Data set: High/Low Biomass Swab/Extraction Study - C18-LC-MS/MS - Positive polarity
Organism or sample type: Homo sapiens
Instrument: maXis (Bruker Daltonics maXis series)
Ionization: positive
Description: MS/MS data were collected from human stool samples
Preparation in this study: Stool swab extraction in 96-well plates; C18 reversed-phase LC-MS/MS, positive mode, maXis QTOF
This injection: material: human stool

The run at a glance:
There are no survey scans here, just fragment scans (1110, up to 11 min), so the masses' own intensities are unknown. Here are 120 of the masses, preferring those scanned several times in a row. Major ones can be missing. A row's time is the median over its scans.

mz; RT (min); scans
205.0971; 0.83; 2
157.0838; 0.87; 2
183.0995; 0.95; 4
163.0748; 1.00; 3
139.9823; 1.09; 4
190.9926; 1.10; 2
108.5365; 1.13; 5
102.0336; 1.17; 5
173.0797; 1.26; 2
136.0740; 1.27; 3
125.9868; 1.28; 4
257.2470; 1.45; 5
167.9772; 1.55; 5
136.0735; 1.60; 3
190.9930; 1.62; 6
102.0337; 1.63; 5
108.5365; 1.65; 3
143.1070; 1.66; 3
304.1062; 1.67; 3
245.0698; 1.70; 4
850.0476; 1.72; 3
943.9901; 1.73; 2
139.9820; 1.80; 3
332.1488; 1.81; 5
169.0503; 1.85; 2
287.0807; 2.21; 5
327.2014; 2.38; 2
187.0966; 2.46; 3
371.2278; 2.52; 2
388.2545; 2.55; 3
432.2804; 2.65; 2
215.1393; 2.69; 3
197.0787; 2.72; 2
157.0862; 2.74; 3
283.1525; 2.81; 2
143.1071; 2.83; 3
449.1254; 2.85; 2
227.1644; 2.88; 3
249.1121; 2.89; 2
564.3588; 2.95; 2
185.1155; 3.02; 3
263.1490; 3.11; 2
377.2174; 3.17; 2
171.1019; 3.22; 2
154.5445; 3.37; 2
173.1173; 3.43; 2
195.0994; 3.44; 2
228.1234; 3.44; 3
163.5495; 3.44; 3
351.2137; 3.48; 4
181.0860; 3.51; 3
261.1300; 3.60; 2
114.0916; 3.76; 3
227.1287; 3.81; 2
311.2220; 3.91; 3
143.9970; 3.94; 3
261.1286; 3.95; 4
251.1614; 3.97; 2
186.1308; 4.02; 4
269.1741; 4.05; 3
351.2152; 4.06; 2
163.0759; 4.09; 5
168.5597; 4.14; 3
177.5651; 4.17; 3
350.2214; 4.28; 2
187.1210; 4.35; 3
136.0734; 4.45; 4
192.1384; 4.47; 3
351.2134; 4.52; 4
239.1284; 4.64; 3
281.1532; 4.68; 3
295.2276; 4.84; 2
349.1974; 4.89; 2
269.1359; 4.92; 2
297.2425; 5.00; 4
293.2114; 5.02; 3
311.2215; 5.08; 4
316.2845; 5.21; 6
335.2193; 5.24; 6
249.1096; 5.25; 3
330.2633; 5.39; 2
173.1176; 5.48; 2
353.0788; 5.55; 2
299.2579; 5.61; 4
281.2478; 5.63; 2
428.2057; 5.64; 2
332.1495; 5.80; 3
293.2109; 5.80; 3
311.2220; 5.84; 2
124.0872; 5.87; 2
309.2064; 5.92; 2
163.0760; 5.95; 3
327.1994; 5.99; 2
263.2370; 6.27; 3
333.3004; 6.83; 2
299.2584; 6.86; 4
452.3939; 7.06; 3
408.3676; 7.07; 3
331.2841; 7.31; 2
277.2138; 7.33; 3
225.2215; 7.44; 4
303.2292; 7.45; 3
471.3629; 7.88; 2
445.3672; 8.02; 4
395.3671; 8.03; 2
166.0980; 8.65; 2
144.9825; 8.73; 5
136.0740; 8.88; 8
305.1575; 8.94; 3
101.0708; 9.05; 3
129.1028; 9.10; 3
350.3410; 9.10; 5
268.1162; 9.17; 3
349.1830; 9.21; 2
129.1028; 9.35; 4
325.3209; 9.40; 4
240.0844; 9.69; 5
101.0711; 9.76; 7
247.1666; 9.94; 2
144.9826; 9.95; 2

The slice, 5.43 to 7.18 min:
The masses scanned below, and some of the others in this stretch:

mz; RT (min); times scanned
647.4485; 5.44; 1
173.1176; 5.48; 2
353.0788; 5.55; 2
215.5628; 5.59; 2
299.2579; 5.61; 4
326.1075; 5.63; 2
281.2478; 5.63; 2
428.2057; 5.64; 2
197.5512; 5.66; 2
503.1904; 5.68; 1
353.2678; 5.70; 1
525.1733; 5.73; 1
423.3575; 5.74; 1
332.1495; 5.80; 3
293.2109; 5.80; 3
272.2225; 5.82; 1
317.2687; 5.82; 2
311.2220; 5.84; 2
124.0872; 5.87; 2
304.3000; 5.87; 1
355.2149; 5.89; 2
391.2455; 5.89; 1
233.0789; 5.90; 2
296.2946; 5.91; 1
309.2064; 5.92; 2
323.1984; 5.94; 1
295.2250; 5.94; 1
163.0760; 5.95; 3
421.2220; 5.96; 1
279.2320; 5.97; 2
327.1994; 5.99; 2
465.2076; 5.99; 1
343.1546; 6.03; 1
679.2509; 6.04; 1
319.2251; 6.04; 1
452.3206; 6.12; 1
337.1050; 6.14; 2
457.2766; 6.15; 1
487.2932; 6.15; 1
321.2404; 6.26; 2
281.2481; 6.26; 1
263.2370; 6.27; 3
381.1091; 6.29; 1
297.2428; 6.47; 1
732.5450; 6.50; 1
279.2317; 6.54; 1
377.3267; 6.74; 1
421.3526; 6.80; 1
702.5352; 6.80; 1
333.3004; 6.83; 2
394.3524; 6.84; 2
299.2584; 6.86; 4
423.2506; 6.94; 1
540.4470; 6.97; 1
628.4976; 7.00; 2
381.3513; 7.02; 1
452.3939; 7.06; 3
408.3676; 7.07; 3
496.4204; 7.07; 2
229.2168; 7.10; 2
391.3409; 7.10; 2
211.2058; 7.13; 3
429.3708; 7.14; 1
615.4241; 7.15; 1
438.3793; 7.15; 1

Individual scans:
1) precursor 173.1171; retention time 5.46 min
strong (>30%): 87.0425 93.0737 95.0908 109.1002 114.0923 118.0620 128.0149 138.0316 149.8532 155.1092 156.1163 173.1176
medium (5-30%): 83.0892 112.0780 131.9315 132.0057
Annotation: Neutral losses: CH2O2 + H2O to 109.1002. Likely formula C9H16O3 ([M+H]+, ion C9H17O3+).

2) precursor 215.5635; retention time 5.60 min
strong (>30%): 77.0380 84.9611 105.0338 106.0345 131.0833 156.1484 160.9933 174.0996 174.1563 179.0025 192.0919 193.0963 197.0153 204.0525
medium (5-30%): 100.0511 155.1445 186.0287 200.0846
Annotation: No confident formula. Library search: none.

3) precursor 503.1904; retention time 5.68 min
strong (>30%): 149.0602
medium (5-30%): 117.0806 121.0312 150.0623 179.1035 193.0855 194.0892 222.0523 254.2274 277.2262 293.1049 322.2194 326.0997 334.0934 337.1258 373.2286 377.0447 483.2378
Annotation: Likely formula C26H30O10 ([M+H]+, ion C26H31O10+). This scan alone may not settle the call. Estimated probability 0.91.
Ranked candidates for C26H30O10 [M+H]+:
O=C(CCC(=O)OCCOCCOC(=O)c1ccccc1)OCCOCCOC(=O)c1ccccc1 (in silico) 0.20
something else 0.80

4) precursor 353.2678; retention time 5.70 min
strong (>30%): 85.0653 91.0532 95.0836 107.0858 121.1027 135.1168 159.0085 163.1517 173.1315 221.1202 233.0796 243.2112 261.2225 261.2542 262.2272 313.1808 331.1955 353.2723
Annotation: Tentative composition C21H37O4+. This scan alone may not settle the call. Much of the strong signal is not assigned to this ion.

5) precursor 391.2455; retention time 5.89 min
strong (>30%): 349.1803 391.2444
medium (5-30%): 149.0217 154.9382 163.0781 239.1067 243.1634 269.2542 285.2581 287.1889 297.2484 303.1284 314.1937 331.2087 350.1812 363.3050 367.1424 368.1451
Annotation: Tentative composition C21H36NaO5+. Another ion of the same compound would help confirm this. Much of the strong signal is not assigned to this ion.

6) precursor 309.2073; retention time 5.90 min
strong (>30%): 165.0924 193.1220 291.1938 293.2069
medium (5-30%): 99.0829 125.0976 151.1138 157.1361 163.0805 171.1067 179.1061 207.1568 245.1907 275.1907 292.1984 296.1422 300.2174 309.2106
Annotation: Neutral losses: CH2O2 + H2O to 245.1907. Fragments: 291.1938 C18H27O3+, 193.1220 C12H17O2+. Ion formula C18H29O4+; adduct and structure open.

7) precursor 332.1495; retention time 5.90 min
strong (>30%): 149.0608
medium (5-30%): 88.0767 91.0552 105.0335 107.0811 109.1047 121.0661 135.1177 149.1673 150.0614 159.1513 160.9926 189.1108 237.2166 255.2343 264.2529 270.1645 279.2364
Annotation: Fragment formulas: 149.0608 C9H9O2+, 91.0552 C7H7+, 88.0767 C4H10NO+. Tentative composition C18H22NO5+. Estimated probability 0.59.

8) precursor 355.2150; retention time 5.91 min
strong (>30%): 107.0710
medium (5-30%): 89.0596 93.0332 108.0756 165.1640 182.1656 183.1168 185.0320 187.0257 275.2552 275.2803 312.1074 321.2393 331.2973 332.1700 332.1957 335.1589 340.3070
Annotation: Likely 2-(2-dodecoxyethoxy)ethyl hydrogen sulfate, CCCCCCCCCCCCOCCOCCOS(=O)(=O)O or a close isomer (C16H34O6S, [M+H]+). Estimated probability 0.71. Likely class: Organic sulfuric acids and derivatives. This scan alone may not settle the call.

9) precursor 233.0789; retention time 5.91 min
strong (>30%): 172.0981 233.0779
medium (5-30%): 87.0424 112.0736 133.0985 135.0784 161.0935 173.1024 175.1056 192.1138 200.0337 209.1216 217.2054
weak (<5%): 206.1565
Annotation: Tentative composition C11H14NaO4+. Another ion of the same compound would help confirm this.

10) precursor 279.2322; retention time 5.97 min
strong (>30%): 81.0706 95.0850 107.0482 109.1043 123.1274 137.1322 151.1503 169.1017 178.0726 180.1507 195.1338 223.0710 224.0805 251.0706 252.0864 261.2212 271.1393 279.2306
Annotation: Neutral losses: H2O to 261.2212. Assigned ions: 261.2212 C18H29O+, 137.1322 C10H17+, 107.0482 C7H7O+, 95.0850 C7H11+, 81.0706 C6H9+. Ion formula C18H31O2+; adduct and structure open. Much of the strong signal is not assigned to this ion.

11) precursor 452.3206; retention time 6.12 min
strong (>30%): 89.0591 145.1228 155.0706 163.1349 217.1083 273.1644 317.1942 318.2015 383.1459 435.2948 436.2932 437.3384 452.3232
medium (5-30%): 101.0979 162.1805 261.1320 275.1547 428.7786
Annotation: Neutral losses: NH3 to 435.2948. Assigned ions: 435.2948 C22H43O8+, 155.0706 C8H11O3+, 89.0591 C4H9O2+. Tentative composition C22H46NO8+.

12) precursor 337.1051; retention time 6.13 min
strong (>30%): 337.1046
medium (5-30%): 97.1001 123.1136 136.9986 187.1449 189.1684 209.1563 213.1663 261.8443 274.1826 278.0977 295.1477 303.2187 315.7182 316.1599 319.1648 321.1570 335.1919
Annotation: Tentative composition C18H18NaO5+. Another ion of the same compound would help confirm this.

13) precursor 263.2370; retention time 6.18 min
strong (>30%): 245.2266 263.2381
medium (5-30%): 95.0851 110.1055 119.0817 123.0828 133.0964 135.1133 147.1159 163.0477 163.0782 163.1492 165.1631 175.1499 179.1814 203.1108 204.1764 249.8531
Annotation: Neutral losses: H2O to 245.2266. Fragments: 245.2266 C18H29+, 175.1499 C13H19+, 147.1159 C11H15+. Ion formula C18H31O+; adduct and structure open.

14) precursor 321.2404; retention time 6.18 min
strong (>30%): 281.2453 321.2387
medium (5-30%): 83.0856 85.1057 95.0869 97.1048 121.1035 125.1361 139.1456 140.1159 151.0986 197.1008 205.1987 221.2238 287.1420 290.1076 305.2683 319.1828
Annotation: Low-mass fragments fit 95.0869 C7H11+, 83.0856 C6H11+. No confident formula. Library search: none.

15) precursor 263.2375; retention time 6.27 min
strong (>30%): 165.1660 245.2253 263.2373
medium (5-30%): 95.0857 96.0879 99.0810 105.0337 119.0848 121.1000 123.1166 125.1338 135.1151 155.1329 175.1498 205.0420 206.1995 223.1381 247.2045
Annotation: Neutral losses: H2O to 245.2253. Ion formula C18H31O+; adduct and structure open.

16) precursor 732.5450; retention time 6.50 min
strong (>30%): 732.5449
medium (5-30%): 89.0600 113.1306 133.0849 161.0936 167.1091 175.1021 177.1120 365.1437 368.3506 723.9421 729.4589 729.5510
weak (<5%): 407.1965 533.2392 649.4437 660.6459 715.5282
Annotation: Peaks explained: 177.1120 C8H17O4+, 133.0849 C6H13O3+, 89.0600 C4H9O2+. Tentative composition C36H78NO13+.

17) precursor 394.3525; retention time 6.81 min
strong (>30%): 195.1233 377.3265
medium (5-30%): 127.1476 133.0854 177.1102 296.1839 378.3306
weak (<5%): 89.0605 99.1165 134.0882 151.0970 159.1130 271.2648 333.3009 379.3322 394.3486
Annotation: Assigned ions: 377.3265 C21H45O5+, 195.1233 C8H19O5+, 151.0970 C6H15O4+, 127.1476 C9H19+. Likely formula C21H44O5 ([M+NH4]+, ion C21H48NO5+). Estimated probability 0.96.
Ranked candidates for C21H44O5 [M+NH4]+:
2-[2-[2-(2-tridecoxyethoxy)ethoxy]ethoxy]ethanol, CCCCCCCCCCCCCOCCOCCOCCOCCO 0.24
2-[2-[2-[2-(11-methyldodecoxy)ethoxy]ethoxy]ethoxy]ethanol, CC(C)CCCCCCCCCCOCCOCCOCCOCCO 0.10
CCCCCCCCCC(C)CCOCCOCCOCCOCCO (in silico) 0.03
something else 0.63

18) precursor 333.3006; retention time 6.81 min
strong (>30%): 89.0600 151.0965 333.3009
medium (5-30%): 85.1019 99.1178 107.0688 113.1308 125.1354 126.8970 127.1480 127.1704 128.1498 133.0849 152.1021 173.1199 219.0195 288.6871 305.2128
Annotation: Tentative composition C19H41O4+. This scan alone may not settle the call. Estimated probability 0.73.
Ranked candidates for C19H40O4 [M+H]+:
2-[2-(2-tridecoxyethoxy)ethoxy]ethanol, CCCCCCCCCCCCCOCCOCCOCCO 0.24
something else 0.76

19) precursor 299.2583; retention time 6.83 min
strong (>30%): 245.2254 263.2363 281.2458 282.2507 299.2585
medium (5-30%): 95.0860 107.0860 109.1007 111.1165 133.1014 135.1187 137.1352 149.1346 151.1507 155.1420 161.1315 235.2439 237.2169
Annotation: Assigned product ions: 281.2458 C18H33O2+, 245.2254 C18H29+. Ion formula C18H35O3+; adduct and structure open. Estimated probability 0.99.

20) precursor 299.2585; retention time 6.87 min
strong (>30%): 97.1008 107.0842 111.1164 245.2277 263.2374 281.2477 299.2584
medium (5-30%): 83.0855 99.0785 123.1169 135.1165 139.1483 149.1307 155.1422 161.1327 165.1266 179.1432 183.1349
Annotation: Neutral losses: H2O to 281.2477, 2 H2O to 263.2374, 3 H2O to 245.2277. Assigned product ions: 281.2477 C18H33O2+, 263.2374 C18H31O+, 245.2277 C18H29+, 111.1164 C8H15+, 107.0842 C8H11+, 97.1008 C7H13+. Ion formula C18H35O3+; adduct and structure open. Estimated probability 1.00.

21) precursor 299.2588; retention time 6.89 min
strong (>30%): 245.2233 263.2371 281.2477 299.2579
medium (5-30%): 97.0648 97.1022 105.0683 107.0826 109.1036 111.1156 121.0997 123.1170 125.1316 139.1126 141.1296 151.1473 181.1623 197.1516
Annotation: Assigned ions: 281.2477 C18H33O2+, 263.2371 C18H31O+. Ion formula C18H35O3+; adduct and structure open. Estimated probability 0.99.

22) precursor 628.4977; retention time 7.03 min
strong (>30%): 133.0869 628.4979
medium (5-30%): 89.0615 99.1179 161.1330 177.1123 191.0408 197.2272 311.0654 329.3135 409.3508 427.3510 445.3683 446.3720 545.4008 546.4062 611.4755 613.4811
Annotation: Tentative composition C32H70NO10+. This scan alone may not settle the call.

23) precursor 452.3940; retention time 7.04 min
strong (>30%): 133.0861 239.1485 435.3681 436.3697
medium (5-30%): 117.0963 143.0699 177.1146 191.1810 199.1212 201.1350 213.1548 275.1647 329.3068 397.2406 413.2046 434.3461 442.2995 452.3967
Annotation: Neutral losses: NH3 to 435.3681. Likely formula C24H50O6 ([M+NH4]+, ion C24H54NO6+). This scan alone may not settle the call. Estimated probability 0.89.
Ranked candidates for C24H50O6 [M+NH4]+:
CCCCCCCCCCCCCCOCCOCCOCCOCCOCCO 0.42
something else 0.58

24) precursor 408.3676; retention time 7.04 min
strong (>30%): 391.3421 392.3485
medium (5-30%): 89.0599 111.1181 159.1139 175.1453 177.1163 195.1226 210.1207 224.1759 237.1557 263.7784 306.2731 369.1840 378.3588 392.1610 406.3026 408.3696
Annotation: Neutral losses: NH3 to 391.3421, CH2O to 378.3588. [M+NH4]+ of C22H46O5; a weak lead is 2-[2-[2-(2-tetradecoxyethoxy)ethoxy]ethoxy]ethanol, CCCCCCCCCCCCCCOCCOCCOCCOCCO or something close to it. This scan alone may not settle the call. Estimated probability 0.55.

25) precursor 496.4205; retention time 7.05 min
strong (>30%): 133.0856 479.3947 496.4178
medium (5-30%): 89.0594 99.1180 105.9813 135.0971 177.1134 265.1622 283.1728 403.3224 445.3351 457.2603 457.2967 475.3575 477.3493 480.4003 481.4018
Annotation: Neutral losses: NH3 to 479.3947. Tentative composition C26H58NO7+. This scan alone may not settle the call. Estimated probability 0.72.
Ranked candidates for C26H54O7 [M+NH4]+:
3,6,9,12,15,18-Hexaoxadotriacontan-1-ol, CCCCCCCCCCCCCCOCCOCCOCCOCCOCCOCCO 0.28
something else 0.72

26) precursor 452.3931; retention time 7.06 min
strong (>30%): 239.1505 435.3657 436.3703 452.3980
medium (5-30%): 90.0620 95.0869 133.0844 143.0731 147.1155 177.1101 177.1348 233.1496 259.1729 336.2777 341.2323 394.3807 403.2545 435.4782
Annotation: Neutral losses: NH3 to 435.3657. Ion formula C24H54NO6+; adduct and structure open. This scan alone may not settle the call.

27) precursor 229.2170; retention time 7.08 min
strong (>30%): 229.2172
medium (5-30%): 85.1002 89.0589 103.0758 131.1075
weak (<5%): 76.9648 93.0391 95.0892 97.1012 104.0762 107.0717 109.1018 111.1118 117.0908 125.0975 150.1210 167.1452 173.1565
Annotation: Peaks explained: 131.1075 C7H15O2+, 125.0975 C8H13O+, 117.0908 C6H13O2+, 109.1018 C8H13+, 103.0758 C5H11O2+, 85.1002 C6H13+. Probably FA 14:0, C14H28O2, as [M+H]+. Estimated probability 0.71.

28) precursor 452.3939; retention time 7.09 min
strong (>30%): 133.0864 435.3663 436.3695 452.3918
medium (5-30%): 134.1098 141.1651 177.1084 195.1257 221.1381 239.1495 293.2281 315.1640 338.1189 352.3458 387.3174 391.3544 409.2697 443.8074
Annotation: Neutral losses: NH3 to 435.3663. Ion formula C24H54NO6+; adduct and structure open. This scan alone may not settle the call.

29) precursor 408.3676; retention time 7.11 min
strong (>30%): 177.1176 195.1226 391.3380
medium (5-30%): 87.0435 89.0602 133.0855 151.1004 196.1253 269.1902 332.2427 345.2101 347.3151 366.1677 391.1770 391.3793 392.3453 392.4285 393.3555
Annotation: Neutral losses: NH3 to 391.3380. Tentative composition C22H50NO5+.

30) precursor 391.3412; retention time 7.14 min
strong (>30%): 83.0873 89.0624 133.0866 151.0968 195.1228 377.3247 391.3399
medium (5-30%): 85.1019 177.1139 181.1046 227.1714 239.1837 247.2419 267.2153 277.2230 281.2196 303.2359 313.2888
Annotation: Comes out with scan 24, and the two masses fit one molecule, C22H46O5, as [M+NH4]+ there and [M+H]+ here. The ion is then C22H47O5+.

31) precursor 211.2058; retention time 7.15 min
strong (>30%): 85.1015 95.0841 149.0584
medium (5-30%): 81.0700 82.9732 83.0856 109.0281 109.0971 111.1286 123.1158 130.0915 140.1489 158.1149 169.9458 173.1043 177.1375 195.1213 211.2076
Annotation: Assigned product ions: 95.0841 C7H11+, 85.1015 C6H13+. Tentative composition C14H27O+. Much of the strong signal is not assigned to this ion.

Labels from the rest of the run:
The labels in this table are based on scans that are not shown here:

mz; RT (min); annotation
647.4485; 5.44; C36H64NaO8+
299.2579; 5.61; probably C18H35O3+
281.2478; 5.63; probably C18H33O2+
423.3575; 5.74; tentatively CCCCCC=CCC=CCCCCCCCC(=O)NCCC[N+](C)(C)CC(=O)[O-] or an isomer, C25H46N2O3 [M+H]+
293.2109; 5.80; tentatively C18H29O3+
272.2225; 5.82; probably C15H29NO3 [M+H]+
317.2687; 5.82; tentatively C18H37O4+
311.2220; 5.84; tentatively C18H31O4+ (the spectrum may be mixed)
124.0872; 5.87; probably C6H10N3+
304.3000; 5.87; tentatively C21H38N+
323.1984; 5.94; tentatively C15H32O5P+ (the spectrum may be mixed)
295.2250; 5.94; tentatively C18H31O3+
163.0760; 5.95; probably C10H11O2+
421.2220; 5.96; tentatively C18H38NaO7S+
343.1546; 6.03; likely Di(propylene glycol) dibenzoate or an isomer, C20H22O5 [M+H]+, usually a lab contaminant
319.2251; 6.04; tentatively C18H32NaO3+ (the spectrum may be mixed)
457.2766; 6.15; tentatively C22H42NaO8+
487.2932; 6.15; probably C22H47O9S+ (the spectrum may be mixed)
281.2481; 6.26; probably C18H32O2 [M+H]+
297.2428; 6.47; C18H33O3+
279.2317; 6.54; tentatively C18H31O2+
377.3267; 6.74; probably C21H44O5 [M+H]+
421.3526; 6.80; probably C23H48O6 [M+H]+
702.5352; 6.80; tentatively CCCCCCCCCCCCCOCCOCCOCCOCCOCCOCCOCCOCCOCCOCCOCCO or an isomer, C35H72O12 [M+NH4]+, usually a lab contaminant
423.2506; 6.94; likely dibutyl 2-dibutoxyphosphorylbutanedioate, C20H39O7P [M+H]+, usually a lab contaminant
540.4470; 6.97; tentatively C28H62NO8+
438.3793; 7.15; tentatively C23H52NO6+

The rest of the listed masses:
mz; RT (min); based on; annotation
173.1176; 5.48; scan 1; probably C9H16O3 [M+H]+
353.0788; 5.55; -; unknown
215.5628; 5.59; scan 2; unknown
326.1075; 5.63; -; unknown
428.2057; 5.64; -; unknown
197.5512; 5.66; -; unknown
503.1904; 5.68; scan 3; probably C26H30O10 [M+H]+
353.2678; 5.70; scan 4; tentatively C21H37O4+ (the spectrum may be mixed)
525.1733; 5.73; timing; probably [M+Na]+ of the molecule that gives 503.1904 (C26H30O10)
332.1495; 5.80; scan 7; tentatively C18H22NO5+
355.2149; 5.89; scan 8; likely 2-(2-dodecoxyethoxy)ethyl hydrogen sulfate or an isomer, C16H34O6S [M+H]+, usually a lab contaminant
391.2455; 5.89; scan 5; tentatively C21H36NaO5+ (the spectrum may be mixed)
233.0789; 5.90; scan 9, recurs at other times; tentatively C11H14NaO4+ (perhaps background, or a peak's tail)
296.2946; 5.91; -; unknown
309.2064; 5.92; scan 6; probably C18H29O4+
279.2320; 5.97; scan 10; probably C18H31O2+ (the spectrum may be mixed)
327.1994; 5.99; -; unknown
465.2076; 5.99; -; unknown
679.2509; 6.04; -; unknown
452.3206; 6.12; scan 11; tentatively C22H46NO8+
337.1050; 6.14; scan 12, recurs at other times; tentatively C18H18NaO5+ (perhaps background, or a peak's tail)
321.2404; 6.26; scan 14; unknown
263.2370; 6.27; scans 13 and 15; probably C18H31O+
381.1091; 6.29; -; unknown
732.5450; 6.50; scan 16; tentatively C36H78NO13+
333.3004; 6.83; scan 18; tentatively C19H41O4+
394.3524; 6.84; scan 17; probably C21H44O5 [M+NH4]+
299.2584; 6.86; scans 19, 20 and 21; C18H35O3+
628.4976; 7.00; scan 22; tentatively C32H70NO10+
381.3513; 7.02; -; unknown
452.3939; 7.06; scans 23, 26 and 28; probably C24H50O6 [M+NH4]+
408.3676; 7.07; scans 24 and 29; tentatively 2-[2-[2-(2-tetradecoxyethoxy)ethoxy]ethoxy]ethanol or an isomer, C22H46O5 [M+NH4]+, usually a lab contaminant
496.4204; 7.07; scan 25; tentatively C26H58NO7+
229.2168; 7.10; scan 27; likely FA 14:0, C14H28O2 [M+H]+
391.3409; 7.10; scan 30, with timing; probably [M+H]+ of the molecule that gives 408.3676 (C22H46O5), usually a lab contaminant
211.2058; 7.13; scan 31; tentatively C14H27O+ (the spectrum may be mixed)
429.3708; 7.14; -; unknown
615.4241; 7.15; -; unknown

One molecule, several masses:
- At 5.68 min, 2 masses probably come from one molecule, C26H30O10: 503.1904 [M+H]+ and 525.1733 [M+Na]+.
- At 7.07 min, 2 masses probably come from one molecule, tentatively 2-[2-[2-(2-tetradecoxyethoxy)ethoxy]ethoxy]ethanol or an isomer (C22H46O5), usually a lab contaminant: 408.3676 [M+NH4]+ and 391.3409 [M+H]+.